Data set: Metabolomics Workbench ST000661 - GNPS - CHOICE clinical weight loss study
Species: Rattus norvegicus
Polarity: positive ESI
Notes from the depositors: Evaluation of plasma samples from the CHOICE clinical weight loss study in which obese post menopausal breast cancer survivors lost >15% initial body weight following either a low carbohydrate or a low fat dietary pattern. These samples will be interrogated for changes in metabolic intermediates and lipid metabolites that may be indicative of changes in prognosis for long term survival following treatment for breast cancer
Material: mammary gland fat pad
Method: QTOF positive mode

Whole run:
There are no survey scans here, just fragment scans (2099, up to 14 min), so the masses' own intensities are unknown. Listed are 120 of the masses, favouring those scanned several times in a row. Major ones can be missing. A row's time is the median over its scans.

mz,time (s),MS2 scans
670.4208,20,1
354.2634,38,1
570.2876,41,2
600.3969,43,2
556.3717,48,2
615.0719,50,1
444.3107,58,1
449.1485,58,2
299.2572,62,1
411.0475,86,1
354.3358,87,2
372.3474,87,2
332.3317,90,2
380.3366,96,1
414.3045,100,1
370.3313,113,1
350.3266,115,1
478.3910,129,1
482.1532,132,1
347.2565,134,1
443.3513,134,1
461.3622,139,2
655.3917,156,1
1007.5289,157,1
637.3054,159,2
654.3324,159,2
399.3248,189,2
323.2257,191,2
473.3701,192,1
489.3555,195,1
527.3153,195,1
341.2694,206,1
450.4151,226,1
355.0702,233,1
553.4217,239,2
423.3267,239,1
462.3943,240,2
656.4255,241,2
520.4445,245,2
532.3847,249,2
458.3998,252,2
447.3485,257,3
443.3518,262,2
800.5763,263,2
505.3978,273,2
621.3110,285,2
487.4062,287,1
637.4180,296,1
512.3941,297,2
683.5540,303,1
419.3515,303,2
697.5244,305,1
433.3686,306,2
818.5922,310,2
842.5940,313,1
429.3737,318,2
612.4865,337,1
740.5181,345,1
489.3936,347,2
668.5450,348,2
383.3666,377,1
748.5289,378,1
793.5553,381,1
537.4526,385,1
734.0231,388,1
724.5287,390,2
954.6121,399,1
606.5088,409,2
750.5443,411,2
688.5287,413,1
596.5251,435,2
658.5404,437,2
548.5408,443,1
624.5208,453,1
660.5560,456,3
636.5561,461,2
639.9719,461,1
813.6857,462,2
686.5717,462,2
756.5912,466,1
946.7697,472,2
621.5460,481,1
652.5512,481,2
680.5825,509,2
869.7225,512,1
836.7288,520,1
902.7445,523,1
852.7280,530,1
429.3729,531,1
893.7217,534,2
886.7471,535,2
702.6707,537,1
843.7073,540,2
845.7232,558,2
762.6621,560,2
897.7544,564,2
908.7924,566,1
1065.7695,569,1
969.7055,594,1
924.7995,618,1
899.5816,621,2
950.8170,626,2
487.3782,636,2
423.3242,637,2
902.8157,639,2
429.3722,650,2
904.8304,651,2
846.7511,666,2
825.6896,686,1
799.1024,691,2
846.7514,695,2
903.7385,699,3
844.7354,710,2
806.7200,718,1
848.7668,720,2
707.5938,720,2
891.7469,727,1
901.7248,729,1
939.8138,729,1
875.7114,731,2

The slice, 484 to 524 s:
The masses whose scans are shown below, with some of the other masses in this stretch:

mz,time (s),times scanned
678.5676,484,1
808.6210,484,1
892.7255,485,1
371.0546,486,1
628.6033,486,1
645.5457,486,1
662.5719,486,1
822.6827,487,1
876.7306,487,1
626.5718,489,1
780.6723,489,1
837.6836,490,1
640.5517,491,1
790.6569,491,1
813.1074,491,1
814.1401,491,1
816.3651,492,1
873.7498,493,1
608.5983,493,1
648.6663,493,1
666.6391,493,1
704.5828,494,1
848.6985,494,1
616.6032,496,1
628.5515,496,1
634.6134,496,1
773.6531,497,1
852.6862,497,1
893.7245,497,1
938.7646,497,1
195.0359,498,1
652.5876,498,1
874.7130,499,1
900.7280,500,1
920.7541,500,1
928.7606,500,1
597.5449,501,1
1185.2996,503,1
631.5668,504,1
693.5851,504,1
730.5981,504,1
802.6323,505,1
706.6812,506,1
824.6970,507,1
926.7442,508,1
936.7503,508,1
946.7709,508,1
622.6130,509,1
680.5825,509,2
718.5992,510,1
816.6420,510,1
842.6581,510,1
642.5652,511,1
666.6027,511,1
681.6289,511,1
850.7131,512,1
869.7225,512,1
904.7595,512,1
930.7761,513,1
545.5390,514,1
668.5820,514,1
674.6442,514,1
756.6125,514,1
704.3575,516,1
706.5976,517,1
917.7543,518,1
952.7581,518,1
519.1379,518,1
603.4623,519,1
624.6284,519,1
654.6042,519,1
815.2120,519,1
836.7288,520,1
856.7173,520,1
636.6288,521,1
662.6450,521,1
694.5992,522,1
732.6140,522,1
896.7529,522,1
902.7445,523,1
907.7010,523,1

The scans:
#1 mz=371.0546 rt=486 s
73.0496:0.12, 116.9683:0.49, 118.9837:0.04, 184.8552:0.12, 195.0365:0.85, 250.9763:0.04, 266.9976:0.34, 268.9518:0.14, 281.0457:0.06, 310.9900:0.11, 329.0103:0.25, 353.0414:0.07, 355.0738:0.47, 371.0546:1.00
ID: Likely metal adduct ion. A better scan would help confirm this. Confidence 0.76.

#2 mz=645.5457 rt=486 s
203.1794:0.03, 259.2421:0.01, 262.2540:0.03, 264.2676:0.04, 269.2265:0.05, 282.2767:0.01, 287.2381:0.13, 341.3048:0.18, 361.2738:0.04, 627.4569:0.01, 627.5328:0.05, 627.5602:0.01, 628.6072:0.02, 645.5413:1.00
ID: Mass differences fit H2O to 627.5328. Best ion formula, uncertain: C41H73O5+.

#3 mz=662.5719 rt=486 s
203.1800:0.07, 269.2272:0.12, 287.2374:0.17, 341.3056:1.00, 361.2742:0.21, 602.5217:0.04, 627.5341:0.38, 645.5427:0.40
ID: [M+NH4]+ of DG 18:0_20:4, C41H72O5 (rule-based lipid annotation).

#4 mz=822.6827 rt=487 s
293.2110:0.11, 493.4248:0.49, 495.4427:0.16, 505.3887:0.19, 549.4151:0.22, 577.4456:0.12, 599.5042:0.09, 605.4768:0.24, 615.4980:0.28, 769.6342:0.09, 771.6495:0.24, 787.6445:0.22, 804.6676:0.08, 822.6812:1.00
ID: Mass differences fit H2O + NH3 to 787.6445. Peaks explained: 605.4768 C37H65O6+, 493.4248 C31H57O4+. Best ion formula, uncertain: C49H92NO8+.

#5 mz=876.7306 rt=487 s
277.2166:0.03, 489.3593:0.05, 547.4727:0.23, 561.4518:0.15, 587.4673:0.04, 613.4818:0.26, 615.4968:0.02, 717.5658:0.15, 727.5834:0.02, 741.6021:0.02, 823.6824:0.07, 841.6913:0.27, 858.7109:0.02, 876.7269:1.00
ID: Mass differences fit H2O + NH3 to 841.6913. Peaks explained: 841.6913 C53H93O7+, 823.6824 C53H91O6+, 717.5658 C44H77O7+, 561.4518 C35H61O5+, 547.4727 C35H63O4+, 489.3593 C30H49O5+. Best ion formula, uncertain: C53H98NO8+.

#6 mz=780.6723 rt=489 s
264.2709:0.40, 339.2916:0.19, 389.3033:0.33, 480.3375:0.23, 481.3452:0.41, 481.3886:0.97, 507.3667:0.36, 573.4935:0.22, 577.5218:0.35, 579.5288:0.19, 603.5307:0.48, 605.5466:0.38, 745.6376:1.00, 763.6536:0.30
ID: Mass differences fit H2O + NH3 to 745.6376. Likely formula C47H91NO8 ([M+H-H2O]+, ion C47H90NO7+). A better scan would help confirm this. Confidence 0.90.

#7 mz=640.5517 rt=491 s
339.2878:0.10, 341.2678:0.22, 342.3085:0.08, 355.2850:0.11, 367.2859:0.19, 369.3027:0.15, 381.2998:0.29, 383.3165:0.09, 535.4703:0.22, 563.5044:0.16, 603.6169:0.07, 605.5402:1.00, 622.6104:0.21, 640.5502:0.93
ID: Best ion formula, uncertain: C38H74NO6+. Confidence 0.68.

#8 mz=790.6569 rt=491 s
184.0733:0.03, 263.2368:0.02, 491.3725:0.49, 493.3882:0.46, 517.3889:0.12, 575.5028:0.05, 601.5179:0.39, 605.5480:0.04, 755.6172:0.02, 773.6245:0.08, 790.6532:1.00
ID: Assigned product ions: 601.5179 C39H69O4+, 493.3882 C30H53O5+, 491.3725 C30H51O5+. Best ion formula, uncertain: C48H88NO7+.

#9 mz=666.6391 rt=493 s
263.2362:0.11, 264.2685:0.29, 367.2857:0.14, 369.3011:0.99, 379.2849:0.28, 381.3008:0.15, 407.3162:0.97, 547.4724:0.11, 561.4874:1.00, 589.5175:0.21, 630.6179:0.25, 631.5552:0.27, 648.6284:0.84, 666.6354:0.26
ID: Mass differences fit H2O to 648.6284, 2 H2O to 630.6179. Assigned ions: 648.6284 C42H82NO3+, 630.6179 C42H80NO2+, 369.3011 C22H41O4+, 264.2685 C18H34N+. Best ion formula, uncertain: C42H84NO4+.

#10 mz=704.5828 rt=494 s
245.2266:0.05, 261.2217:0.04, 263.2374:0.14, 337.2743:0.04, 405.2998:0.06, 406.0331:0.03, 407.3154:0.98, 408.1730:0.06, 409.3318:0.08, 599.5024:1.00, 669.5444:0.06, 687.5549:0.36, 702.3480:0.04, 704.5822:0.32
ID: Mass differences fit NH3 to 687.5549. Peaks explained: 687.5549 C43H75O6+, 599.5024 C39H67O4+, 407.3154 C25H43O4+. Likely formula C43H74O6 ([M+NH4]+, ion C43H78NO6+). Confidence 0.95. Class: Glycerolipids.

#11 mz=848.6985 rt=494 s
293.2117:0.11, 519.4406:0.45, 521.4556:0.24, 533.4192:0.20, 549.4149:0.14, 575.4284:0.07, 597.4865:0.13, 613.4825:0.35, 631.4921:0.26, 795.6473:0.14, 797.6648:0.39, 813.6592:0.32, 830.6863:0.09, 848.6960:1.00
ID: Mass differences fit H2O to 830.6863, H2O + NH3 to 813.6592. Fragment formulas: 813.6592 C51H89O7+, 631.4921 C39H67O6+, 521.4556 C33H61O4+, 519.4406 C33H59O4+. Best ion formula, uncertain: C51H94NO8+. Confidence 0.79.

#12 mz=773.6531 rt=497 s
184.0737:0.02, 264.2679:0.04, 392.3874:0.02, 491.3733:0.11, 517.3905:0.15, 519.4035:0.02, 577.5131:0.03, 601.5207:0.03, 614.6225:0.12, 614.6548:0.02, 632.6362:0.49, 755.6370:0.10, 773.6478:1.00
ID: Mass differences fit C2H8NO4P to 632.6362. Tentatively the lipid PE-Cer 42:1;O2 (C44H89N2O6P, [M+H]+). Confidence 0.66.

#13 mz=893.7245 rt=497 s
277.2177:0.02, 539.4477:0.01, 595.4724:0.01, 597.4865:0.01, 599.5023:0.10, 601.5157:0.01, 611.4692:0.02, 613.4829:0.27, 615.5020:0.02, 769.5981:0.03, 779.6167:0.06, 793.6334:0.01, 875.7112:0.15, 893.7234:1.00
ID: Mass differences fit H2O to 875.7112. Fragment formulas: 875.7112 C57H95O6+, 779.6167 C50H83O6+, 769.5981 C48H81O7+, 613.4829 C39H65O5+, 611.4692 C39H63O5+, 599.5023 C39H67O4+. Best ion formula, uncertain: C57H97O7+. Confidence 0.66.

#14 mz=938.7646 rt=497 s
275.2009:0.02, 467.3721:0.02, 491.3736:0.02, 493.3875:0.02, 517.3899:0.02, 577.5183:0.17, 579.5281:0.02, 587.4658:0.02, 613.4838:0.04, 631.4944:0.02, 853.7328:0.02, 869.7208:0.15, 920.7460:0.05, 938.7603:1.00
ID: Best ion formula, uncertain: C55H104NO10+. This ion alone may not settle the call.

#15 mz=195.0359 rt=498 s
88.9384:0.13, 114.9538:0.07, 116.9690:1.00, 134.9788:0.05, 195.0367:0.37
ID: Likely inorganic or metal-containing ion. Confidence 0.80.

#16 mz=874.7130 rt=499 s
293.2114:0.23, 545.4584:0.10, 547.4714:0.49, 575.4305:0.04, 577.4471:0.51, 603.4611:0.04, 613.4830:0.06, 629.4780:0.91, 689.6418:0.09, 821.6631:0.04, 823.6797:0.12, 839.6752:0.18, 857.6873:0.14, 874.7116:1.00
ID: Mass differences fit NH3 to 857.6873, H2O + NH3 to 839.6752. Assigned ions: 629.4780 C39H65O6+, 577.4471 C35H61O6+, 547.4714 C35H63O4+, 293.2114 C18H29O3+. Best ion formula, uncertain: C53H96NO8+.

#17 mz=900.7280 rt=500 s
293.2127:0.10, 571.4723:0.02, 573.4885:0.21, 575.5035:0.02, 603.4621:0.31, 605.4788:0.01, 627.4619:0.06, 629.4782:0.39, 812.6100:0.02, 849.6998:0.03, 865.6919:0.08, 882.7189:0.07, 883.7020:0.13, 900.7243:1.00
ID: Mass differences fit NH3 to 883.7020, H2O to 882.7189, H2O + NH3 to 865.6919. Assigned ions: 629.4782 C39H65O6+, 603.4621 C37H63O6+, 573.4885 C37H65O4+. Best ion formula, uncertain: C55H98NO8+.

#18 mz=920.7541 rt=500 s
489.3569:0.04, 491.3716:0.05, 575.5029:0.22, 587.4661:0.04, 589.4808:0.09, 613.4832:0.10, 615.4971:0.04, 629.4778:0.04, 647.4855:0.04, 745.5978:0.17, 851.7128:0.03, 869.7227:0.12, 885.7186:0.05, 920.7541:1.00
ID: Mass differences fit H2O + NH3 to 885.7186. Best ion formula, uncertain: C55H102NO9+.

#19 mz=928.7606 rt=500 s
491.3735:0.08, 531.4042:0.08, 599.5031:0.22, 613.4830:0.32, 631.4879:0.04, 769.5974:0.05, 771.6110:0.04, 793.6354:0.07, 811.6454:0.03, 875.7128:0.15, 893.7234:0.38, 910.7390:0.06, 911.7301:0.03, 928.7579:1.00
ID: Mass differences fit H2O + NH3 to 893.7234. Peaks explained: 893.7234 C57H97O7+, 875.7128 C57H95O6+, 613.4830 C39H65O5+, 599.5031 C39H67O4+. Best ion formula, uncertain: C57H102NO8+.

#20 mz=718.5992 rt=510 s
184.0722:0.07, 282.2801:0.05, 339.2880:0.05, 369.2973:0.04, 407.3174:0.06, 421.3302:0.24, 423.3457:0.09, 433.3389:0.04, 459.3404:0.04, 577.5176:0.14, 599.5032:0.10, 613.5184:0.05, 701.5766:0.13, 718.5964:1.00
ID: Mass differences fit NH3 to 701.5766. Best ion formula, uncertain: C44H80NO6+. Confidence 0.52.

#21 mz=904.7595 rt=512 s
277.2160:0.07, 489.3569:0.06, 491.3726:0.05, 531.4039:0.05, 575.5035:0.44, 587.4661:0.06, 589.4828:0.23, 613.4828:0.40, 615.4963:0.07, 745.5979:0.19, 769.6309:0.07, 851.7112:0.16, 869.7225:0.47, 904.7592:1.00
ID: Fragments: 869.7225 C55H97O7+, 575.5035 C37H67O4+. Likely formula C55H98O8 ([M+NH4]+, ion C55H102NO8+). Confidence 0.97. Class: Glycerolipids.

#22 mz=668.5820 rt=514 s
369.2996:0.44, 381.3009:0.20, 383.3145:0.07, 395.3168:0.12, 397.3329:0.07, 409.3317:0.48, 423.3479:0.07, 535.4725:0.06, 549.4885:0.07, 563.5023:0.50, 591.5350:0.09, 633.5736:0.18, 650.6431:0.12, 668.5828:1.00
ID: Assigned product ions: 591.5350 C38H71O4+, 563.5023 C36H67O4+, 409.3317 C25H45O4+, 395.3168 C24H43O4+, 381.3009 C23H41O4+, 369.2996 C22H41O4+. Ion formula C40H78NO6+; adduct and structure open. Confidence 0.97. Class: Glycerolipids.

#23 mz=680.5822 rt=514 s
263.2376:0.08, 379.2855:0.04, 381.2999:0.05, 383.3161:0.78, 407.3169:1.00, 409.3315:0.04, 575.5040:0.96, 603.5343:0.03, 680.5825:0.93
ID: Peaks explained: 575.5040 C37H67O4+, 407.3169 C25H43O4+, 383.3161 C23H43O4+, 381.2999 C23H41O4+, 379.2855 C23H39O4+, 263.2376 C18H31O+. Likely formula C41H74O6 ([M+NH4]+, ion C41H78NO6+). Confidence 1.00. Class: Glycerolipids.

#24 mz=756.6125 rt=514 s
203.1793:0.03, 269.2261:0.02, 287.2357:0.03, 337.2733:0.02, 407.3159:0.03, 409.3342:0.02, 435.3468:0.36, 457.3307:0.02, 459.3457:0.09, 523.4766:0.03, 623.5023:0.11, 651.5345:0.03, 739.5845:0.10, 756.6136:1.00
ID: [M+NH4]+ of TG 44:6, C47H78O6 (rule-based lipid annotation). Sum composition; the individual chains are not resolved.

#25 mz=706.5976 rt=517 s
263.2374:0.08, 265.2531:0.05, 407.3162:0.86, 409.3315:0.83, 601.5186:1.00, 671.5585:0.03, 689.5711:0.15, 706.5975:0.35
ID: Likely formula C43H76O6 ([M+NH4]+, ion C43H80NO6+). Confidence 1.00. Class: Glycerolipids.

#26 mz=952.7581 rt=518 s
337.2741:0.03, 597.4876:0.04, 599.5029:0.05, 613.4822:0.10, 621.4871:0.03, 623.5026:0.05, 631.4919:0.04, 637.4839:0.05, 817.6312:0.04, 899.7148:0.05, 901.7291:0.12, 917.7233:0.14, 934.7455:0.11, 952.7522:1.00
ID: Ion formula C57H103NNaO8+; adduct and structure open. This ion alone may not settle the call. Confidence 0.90.

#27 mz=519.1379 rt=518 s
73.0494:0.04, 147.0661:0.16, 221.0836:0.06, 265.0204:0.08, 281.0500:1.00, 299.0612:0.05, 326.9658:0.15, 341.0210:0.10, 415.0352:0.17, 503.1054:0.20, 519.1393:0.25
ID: Likely siloxane background ion. Confidence 0.95.

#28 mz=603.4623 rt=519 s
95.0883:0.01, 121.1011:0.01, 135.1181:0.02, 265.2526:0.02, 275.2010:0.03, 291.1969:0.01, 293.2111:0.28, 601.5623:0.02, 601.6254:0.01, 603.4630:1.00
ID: Ranked ion formulas (unconfirmed): C37H63O6+, score 0.55. If right, neutral C37H62O6, [M+H]+. Assuming C37H63O6+: fragment formulas: 293.2111 C18H29O3+, 275.2010 C18H27O2+, 265.2526 C18H33O+. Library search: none.

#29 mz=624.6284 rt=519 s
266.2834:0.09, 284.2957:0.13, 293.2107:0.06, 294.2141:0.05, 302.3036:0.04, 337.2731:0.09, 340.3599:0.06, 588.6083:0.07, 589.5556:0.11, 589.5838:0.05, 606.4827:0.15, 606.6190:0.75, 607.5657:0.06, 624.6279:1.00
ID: Assigned ions: 606.6190 C40H80NO2+, 284.2957 C18H38NO+, 266.2834 C18H36N+. [M+H]+ of C40H81NO3. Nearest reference: Cer 40:0;O2; the fit is partial. (ceramide)

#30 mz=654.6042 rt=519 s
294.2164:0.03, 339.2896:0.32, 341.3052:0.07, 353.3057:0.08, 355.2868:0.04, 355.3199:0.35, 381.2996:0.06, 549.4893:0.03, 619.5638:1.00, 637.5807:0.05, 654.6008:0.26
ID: [M+NH4]+ of DG 18:1_19:0, C40H76O5 (rule-based lipid annotation).

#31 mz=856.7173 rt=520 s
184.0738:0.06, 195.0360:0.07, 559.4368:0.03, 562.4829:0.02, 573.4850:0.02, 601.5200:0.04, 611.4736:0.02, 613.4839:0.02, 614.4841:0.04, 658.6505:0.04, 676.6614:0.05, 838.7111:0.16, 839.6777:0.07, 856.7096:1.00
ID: Mass differences fit H2O to 838.7111. Best ion formula, uncertain: C50H99NO7P+. A better scan would help confirm this. Confidence 0.72.

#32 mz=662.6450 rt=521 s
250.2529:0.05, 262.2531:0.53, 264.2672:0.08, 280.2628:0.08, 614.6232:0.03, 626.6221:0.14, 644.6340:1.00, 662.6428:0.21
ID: Assigned ions: 644.6340 C43H82NO2+, 626.6221 C43H80NO+, 280.2628 C18H34NO+, 262.2531 C18H32N+. Likely formula C43H83NO3 ([M+H]+, ion C43H84NO3+). Confidence 0.98.

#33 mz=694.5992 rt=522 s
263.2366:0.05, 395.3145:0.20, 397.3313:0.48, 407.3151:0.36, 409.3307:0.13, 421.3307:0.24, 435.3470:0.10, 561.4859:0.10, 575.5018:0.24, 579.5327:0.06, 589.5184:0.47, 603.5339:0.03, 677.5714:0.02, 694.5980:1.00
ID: Fragment formulas: 589.5184 C38H69O4+, 407.3151 C25H43O4+, 397.3313 C24H45O4+. Lipid: TG 39:2 (C42H76O6, [M+NH4]+).

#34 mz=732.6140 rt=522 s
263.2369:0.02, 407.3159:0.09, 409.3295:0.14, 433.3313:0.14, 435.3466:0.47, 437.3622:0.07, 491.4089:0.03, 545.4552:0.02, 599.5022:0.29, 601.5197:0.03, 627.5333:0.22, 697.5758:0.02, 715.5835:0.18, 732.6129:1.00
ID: Lipid: TG 42:4 (C45H78O6, [M+NH4]+).

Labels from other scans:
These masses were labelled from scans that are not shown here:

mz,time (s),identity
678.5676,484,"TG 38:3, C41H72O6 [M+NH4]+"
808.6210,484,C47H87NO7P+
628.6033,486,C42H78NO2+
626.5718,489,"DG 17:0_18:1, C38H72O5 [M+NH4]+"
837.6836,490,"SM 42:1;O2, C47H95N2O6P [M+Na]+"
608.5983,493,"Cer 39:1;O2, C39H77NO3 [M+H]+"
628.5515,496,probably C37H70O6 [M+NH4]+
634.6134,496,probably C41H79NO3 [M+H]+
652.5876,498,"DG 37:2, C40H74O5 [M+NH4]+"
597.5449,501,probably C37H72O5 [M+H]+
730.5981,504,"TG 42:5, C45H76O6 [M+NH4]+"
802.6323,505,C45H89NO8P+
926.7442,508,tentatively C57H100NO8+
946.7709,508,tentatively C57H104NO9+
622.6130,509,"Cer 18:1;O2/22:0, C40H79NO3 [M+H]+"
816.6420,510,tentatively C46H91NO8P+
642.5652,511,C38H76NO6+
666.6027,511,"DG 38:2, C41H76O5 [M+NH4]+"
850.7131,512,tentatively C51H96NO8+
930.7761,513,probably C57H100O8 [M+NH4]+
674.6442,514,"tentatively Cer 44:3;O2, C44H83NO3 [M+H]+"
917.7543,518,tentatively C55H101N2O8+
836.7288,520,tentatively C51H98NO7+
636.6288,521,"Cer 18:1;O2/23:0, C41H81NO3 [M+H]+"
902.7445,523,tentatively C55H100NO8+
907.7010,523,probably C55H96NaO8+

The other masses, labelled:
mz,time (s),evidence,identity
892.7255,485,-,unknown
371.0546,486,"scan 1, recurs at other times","probably a metal adduct ion (perhaps background, or a peak's tail)"
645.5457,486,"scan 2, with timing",probably [M+H]+ of the molecule that gives 662.5719 (DG 18:0_20:4)
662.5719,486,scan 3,"DG 18:0_20:4, C41H72O5 [M+NH4]+"
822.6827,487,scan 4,tentatively C49H92NO8+
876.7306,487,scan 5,tentatively C53H98NO8+
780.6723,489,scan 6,probably C47H91NO8 [M+H-H2O]+
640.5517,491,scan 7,tentatively C38H74NO6+
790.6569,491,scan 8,tentatively C48H88NO7+
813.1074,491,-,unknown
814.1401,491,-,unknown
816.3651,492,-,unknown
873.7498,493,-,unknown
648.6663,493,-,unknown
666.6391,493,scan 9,tentatively C42H84NO4+
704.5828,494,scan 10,probably C43H74O6 [M+NH4]+
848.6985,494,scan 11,tentatively C51H94NO8+
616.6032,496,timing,probably [M+H-H2O]+ of the molecule that gives 634.6134 (C41H79NO3)
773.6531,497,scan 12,"tentatively PE-Cer 42:1;O2, C44H89N2O6P [M+H]+"
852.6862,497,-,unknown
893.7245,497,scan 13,tentatively C57H97O7+
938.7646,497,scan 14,tentatively C55H104NO10+
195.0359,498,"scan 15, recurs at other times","probably an inorganic or metal-containing ion (perhaps background, or a peak's tail)"
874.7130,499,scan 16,tentatively C53H96NO8+
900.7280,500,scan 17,tentatively C55H98NO8+
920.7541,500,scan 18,tentatively C55H102NO9+
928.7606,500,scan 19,tentatively C57H102NO8+
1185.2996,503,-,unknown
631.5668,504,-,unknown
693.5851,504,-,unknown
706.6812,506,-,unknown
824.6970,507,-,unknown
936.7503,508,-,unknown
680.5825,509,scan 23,probably C41H74O6 [M+NH4]+
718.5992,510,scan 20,tentatively C44H80NO6+
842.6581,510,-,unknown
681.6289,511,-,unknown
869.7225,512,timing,probably [M+H-H2O]+ of the molecule that gives 904.7595 (C55H98O8)
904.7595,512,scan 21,probably C55H98O8 [M+NH4]+
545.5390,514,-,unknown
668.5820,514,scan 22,C40H78NO6+
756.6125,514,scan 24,"TG 44:6, C47H78O6 [M+NH4]+"
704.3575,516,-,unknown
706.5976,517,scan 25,probably C43H76O6 [M+NH4]+
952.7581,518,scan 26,probably C57H103NNaO8+
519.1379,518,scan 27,probably a siloxane background ion
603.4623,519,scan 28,unknown
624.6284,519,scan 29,"tentatively Cer 40:0;O2 or an isomer, C40H81NO3 [M+H]+"
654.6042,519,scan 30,"DG 18:1_19:0, C40H76O5 [M+NH4]+"
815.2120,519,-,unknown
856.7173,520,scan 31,tentatively C50H99NO7P+
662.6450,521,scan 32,probably C43H83NO3 [M+H]+
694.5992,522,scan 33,"TG 39:2, C42H76O6 [M+NH4]+"
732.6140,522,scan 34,"TG 42:4, C45H78O6 [M+NH4]+"
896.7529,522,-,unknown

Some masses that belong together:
- At 486 s, 2 masses probably come from one molecule, DG 18:0_20:4 (C41H72O5): 662.5719 [M+NH4]+ and 645.5457 [M+H]+.
- At 496 s, 2 masses probably come from one molecule, C41H79NO3: 634.6134 [M+H]+ and 616.6032 [M+H-H2O]+.
- At 512 s, 2 masses probably come from one molecule, C55H98O8: 904.7595 [M+NH4]+ and 869.7225 [M+H-H2O]+.